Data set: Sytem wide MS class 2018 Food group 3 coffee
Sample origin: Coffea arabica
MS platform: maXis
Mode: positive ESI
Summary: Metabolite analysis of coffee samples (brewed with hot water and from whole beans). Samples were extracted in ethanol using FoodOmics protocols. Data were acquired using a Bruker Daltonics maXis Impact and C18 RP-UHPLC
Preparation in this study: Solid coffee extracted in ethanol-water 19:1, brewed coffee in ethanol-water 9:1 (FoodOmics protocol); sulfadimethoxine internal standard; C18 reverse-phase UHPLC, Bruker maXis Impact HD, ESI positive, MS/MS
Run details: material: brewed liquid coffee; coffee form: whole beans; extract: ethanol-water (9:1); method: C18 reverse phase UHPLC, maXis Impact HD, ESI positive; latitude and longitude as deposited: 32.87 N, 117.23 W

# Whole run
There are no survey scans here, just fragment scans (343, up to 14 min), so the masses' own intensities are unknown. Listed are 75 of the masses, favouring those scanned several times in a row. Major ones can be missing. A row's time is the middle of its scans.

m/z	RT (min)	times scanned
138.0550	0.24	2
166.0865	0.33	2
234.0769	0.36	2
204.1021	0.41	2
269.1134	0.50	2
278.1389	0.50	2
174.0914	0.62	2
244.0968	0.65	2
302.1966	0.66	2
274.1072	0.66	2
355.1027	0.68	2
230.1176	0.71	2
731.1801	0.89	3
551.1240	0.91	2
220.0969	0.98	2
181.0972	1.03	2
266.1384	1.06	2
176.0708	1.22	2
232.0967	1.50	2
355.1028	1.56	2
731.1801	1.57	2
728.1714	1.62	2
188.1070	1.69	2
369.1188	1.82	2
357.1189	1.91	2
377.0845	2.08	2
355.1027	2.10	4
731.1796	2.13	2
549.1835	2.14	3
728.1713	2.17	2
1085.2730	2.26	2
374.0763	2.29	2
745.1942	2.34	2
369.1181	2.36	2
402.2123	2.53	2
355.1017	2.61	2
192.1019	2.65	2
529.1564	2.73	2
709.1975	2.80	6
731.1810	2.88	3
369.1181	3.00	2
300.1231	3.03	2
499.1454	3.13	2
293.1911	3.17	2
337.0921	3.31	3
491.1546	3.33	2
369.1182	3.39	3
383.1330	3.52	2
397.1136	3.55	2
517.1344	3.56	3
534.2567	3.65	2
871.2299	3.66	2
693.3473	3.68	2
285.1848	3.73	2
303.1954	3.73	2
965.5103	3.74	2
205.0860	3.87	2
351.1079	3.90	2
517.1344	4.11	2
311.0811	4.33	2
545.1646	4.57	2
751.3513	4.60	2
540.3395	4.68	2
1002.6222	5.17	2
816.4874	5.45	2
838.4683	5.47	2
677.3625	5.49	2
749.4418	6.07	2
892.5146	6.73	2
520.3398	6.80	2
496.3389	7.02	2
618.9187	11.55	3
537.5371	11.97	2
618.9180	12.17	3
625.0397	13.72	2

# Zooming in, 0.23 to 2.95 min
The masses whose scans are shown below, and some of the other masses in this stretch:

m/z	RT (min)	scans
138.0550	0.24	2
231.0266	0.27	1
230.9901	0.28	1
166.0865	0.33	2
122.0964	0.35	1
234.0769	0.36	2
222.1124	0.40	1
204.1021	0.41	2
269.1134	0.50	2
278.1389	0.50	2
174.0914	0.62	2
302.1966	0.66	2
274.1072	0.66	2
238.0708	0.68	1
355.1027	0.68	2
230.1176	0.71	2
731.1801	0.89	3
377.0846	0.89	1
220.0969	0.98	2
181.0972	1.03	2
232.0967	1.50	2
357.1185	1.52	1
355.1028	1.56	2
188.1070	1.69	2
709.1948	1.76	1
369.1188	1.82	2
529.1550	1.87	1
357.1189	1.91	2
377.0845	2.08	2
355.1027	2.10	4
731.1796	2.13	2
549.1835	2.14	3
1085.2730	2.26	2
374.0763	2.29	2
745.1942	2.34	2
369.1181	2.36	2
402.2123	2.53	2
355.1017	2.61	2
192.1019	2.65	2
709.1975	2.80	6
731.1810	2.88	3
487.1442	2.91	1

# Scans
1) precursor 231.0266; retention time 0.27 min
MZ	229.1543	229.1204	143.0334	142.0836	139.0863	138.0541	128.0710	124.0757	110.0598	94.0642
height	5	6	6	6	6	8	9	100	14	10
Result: Ranked ion formulas (unconfirmed): C8H11N2O2S2+ 0.09.

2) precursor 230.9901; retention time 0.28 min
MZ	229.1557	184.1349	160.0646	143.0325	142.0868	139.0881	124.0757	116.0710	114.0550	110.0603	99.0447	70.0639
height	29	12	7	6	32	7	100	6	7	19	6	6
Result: Unassigned.

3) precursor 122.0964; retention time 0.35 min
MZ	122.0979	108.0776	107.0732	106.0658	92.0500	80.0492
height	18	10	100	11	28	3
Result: Likely formula C8H11N ([M+H]+, ion C8H12N+). Confidence 0.95.
Fragment ions: 122.0979 = C8H12N+ (precursor); 107.0732 = C7H9N+•; 106.0658 = C7H8N+; 92.0500 = C6H6N+

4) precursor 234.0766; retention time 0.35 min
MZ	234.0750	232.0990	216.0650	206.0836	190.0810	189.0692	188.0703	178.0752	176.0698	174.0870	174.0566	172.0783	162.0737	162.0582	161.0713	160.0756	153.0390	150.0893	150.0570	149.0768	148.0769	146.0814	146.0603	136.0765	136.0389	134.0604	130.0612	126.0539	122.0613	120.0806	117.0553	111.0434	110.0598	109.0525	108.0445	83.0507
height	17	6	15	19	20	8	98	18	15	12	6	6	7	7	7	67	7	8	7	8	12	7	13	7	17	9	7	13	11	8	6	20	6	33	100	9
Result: Ion formula C12H12NO4+; adduct and structure open. Confidence 0.99.
Fragment ions: 234.0750 = C12H12NO4+ (precursor); 216.0650 = C12H10NO3+; 188.0703 = C11H10NO2+; 176.0698 = C10H10NO2+; 160.0756 = C10H10NO+; 146.0603 = C9H8NO+; 136.0765 = C8H10NO+; 136.0389 = C7H6NO2+; 134.0604 = C8H8NO+; 120.0806 = C8H10N+; 111.0434 = C6H7O2+; 110.0598 = C6H8NO+; 109.0525 = C6H7NO+•; 108.0445 = C6H6NO+

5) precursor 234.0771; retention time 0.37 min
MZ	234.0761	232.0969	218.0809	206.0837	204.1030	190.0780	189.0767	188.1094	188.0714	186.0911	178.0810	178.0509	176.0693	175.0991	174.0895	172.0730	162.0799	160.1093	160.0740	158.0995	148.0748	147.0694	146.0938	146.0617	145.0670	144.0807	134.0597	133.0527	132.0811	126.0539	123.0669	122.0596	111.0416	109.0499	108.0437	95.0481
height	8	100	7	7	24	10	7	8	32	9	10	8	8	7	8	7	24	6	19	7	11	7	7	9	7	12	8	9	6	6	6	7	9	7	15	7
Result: Ion formula C12H12NO4+; adduct and structure open. This scan alone may not settle the call. Much of the strong signal is not assigned to this ion.

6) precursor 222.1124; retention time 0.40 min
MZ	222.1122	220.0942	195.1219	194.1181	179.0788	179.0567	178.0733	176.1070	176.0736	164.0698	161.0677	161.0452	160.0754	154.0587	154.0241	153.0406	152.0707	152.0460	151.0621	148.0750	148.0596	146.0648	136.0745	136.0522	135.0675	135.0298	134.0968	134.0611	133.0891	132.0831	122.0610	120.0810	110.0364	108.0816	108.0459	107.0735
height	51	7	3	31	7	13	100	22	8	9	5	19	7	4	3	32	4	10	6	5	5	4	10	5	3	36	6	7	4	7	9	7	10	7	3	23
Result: Ion formula C12H16NO3+; adduct and structure open. Another ion of the same compound would help confirm this.

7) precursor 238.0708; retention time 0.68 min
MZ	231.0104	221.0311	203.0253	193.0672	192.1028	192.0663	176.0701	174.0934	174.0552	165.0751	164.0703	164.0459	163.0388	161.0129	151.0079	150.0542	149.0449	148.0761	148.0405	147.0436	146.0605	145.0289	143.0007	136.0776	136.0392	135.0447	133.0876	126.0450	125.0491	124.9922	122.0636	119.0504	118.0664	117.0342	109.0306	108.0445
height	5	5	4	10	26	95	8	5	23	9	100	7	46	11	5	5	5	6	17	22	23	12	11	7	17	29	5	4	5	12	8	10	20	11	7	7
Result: Likely formula C11H11NO5 ([M+H]+, ion C11H12NO5+). Confidence 0.95.
Fragment ions: 192.0663 = C10H10NO3+; 176.0701 = C10H10NO2+; 174.0552 = C10H8NO2+; 164.0703 = C9H10NO2+; 150.0542 = C8H8NO2+; 148.0761 = C9H10NO+; 147.0436 = C9H7O2+; 146.0605 = C9H8NO+; 145.0289 = C9H5O2+; 136.0392 = C7H6NO2+; 135.0447 = C8H7O2+; 117.0342 = C8H5O+; 108.0445 = C6H6NO+

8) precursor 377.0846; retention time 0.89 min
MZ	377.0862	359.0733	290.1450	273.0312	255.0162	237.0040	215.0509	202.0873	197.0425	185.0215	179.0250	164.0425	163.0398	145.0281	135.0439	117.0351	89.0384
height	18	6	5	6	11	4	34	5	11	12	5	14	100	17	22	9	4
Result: Ion formula C16H18NaO9+; adduct and structure open. Confidence 1.00.
Fragment ions: 377.0862 = C16H18NaO9+ (precursor); 359.0733 = C16H16NaO8+; 197.0425 = C7H10NaO5+; 185.0215 = C9H6NaO3+; 145.0281 = C9H5O2+; 135.0439 = C8H7O2+; 89.0384 = C7H5+

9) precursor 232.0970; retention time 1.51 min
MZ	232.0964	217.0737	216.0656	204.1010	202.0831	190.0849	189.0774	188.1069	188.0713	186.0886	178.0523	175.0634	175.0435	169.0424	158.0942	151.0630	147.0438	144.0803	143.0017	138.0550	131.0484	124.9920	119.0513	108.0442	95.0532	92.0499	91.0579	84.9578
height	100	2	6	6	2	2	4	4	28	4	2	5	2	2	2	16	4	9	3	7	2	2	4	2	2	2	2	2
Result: Ion formula C13H14NO3+; adduct and structure open. Confidence 0.99.
Fragment ions: 232.0964 = C13H14NO3+ (precursor); 216.0656 = C12H10NO3+; 204.1010 = C12H14NO2+; 188.1069 = C12H14NO+; 188.0713 = C11H10NO2+; 175.0634 = C10H9NO2+•; 151.0630 = C8H9NO2+•; 147.0438 = C9H7O2+; 144.0803 = C10H10N+; 138.0550 = C7H8NO2+; 131.0484 = C9H7O+; 108.0442 = C6H6NO+; 92.0499 = C6H6N+

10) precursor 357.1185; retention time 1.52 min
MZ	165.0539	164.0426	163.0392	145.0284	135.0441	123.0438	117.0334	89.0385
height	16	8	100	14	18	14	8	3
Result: Likely formula C16H20O9 ([M+H]+, ion C16H21O9+). Confidence 0.99.
Fragment ions: 165.0539 = C9H9O3+; 145.0284 = C9H5O2+; 135.0441 = C8H7O2+; 123.0438 = C7H7O2+; 117.0334 = C8H5O+

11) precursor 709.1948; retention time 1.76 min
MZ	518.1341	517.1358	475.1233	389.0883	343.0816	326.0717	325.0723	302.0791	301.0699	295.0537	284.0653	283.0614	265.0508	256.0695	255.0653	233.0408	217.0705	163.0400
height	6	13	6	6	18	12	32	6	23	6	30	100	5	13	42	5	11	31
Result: Likely formula C32H36O18 ([M+H]+, ion C32H37O18+).

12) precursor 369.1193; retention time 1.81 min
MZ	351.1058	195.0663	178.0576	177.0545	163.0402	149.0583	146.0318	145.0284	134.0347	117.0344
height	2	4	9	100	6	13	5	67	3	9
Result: C17H20O9, seen as [M+H]+. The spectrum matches 4-Feruloylquinic acid, C(=Cc1ccc(O)c(OC)c1)C(=O)OC1C(O)CC(O)(C(=O)O)CC1O (MSI level 2). Could also be 3-O-Feruloylquinic acid (COc1cc(C=CC(=O)OC2CC(O)(C(=O)O)CC(O)C2O)ccc1O). (Organooxygen compounds).
Fragment ions: 177.0545 = C10H9O3+; 145.0284 = C9H5O2+; 117.0344 = C8H5O+

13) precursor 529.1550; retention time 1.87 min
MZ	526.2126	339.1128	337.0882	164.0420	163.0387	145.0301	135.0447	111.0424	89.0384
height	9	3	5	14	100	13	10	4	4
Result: Level 4: C23H20F3N8O4+.
Fragment ions: 111.0424 = C4H6F3+

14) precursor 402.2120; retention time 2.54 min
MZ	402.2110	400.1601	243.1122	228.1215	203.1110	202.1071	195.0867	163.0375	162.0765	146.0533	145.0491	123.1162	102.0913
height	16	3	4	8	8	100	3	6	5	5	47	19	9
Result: Likely formula C19H31NO8 ([M+H]+, ion C19H32NO8+). Confidence 0.97. Likely class: Carboxylic acids and derivatives.
Structure candidates for C19H31NO8 [M+H]+, most likely first: CC1(C)CC(OC(=O)CCC(=O)O)CC(C)(C)N1CCOC(=O)CCC(=O)O (in silico): 0.22; other: 0.78
Fragment ions: 402.2110 = C19H32NO8+ (precursor); 202.1071 = C9H16NO4+; 162.0765 = C6H12NO4+; 145.0491 = C6H9O4+; 123.1162 = C9H15+; 102.0913 = C5H12NO+

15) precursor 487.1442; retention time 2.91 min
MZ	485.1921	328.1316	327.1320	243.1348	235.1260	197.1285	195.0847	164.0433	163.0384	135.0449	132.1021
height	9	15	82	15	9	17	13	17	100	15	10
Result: By mass alone: 132.1021 C6H14NO2+.

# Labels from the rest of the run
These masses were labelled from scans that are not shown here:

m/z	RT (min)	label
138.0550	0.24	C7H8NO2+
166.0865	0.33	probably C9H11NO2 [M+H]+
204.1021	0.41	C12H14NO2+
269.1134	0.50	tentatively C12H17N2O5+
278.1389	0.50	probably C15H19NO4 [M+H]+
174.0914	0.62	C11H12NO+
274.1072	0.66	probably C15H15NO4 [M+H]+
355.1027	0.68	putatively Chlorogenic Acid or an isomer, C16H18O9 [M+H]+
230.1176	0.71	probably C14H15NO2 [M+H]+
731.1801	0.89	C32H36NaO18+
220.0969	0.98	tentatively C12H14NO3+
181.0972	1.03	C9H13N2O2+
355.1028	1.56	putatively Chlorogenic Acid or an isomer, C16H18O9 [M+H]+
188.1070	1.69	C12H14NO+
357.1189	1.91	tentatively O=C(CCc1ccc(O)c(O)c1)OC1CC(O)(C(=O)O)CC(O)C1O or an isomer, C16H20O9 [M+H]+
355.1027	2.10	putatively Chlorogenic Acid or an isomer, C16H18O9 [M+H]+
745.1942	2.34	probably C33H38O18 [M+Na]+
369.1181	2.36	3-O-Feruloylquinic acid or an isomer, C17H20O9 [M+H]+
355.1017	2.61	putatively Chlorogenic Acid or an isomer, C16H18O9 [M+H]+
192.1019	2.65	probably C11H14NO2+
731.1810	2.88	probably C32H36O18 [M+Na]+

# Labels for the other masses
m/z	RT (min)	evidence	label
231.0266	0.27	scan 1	unassigned
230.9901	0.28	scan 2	unassigned
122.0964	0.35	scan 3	probably C8H11N [M+H]+
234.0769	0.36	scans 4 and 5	C12H12NO4+
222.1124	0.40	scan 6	probably C12H16NO3+
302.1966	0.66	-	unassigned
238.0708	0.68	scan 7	probably C11H11NO5 [M+H]+
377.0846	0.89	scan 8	C16H18NaO9+
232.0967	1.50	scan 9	C13H14NO3+
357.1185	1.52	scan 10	probably C16H20O9 [M+H]+
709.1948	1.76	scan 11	probably C32H36O18 [M+H]+
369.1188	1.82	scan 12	putatively 4-Feruloylquinic acid or an isomer, C17H20O9 [M+H]+
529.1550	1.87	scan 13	C23H20F3N8O4+
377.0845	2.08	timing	probably [M+Na]+ of the molecule that gives 355.1027 (putatively Chlorogenic Acid or an isomer)
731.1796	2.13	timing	probably [2M+Na]+ of the molecule that gives 355.1027 (putatively Chlorogenic Acid or an isomer)
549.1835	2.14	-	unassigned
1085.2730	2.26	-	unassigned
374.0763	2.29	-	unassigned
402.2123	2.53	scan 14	probably C19H31NO8 [M+H]+
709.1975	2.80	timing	probably [M+H]+ of the molecule that gives 731.1810 (C32H36O18)
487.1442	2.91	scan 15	unassigned

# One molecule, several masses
- At 2.10 min, 3 masses probably come from one molecule, putatively Chlorogenic Acid or an isomer (C16H18O9): 355.1027 [M+H]+, 377.0845 [M+Na]+ and 731.1796 [2M+Na]+.
- At 2.88 min, 2 masses probably come from one molecule, C32H36O18: 731.1810 [M+Na]+ and 709.1975 [M+H]+.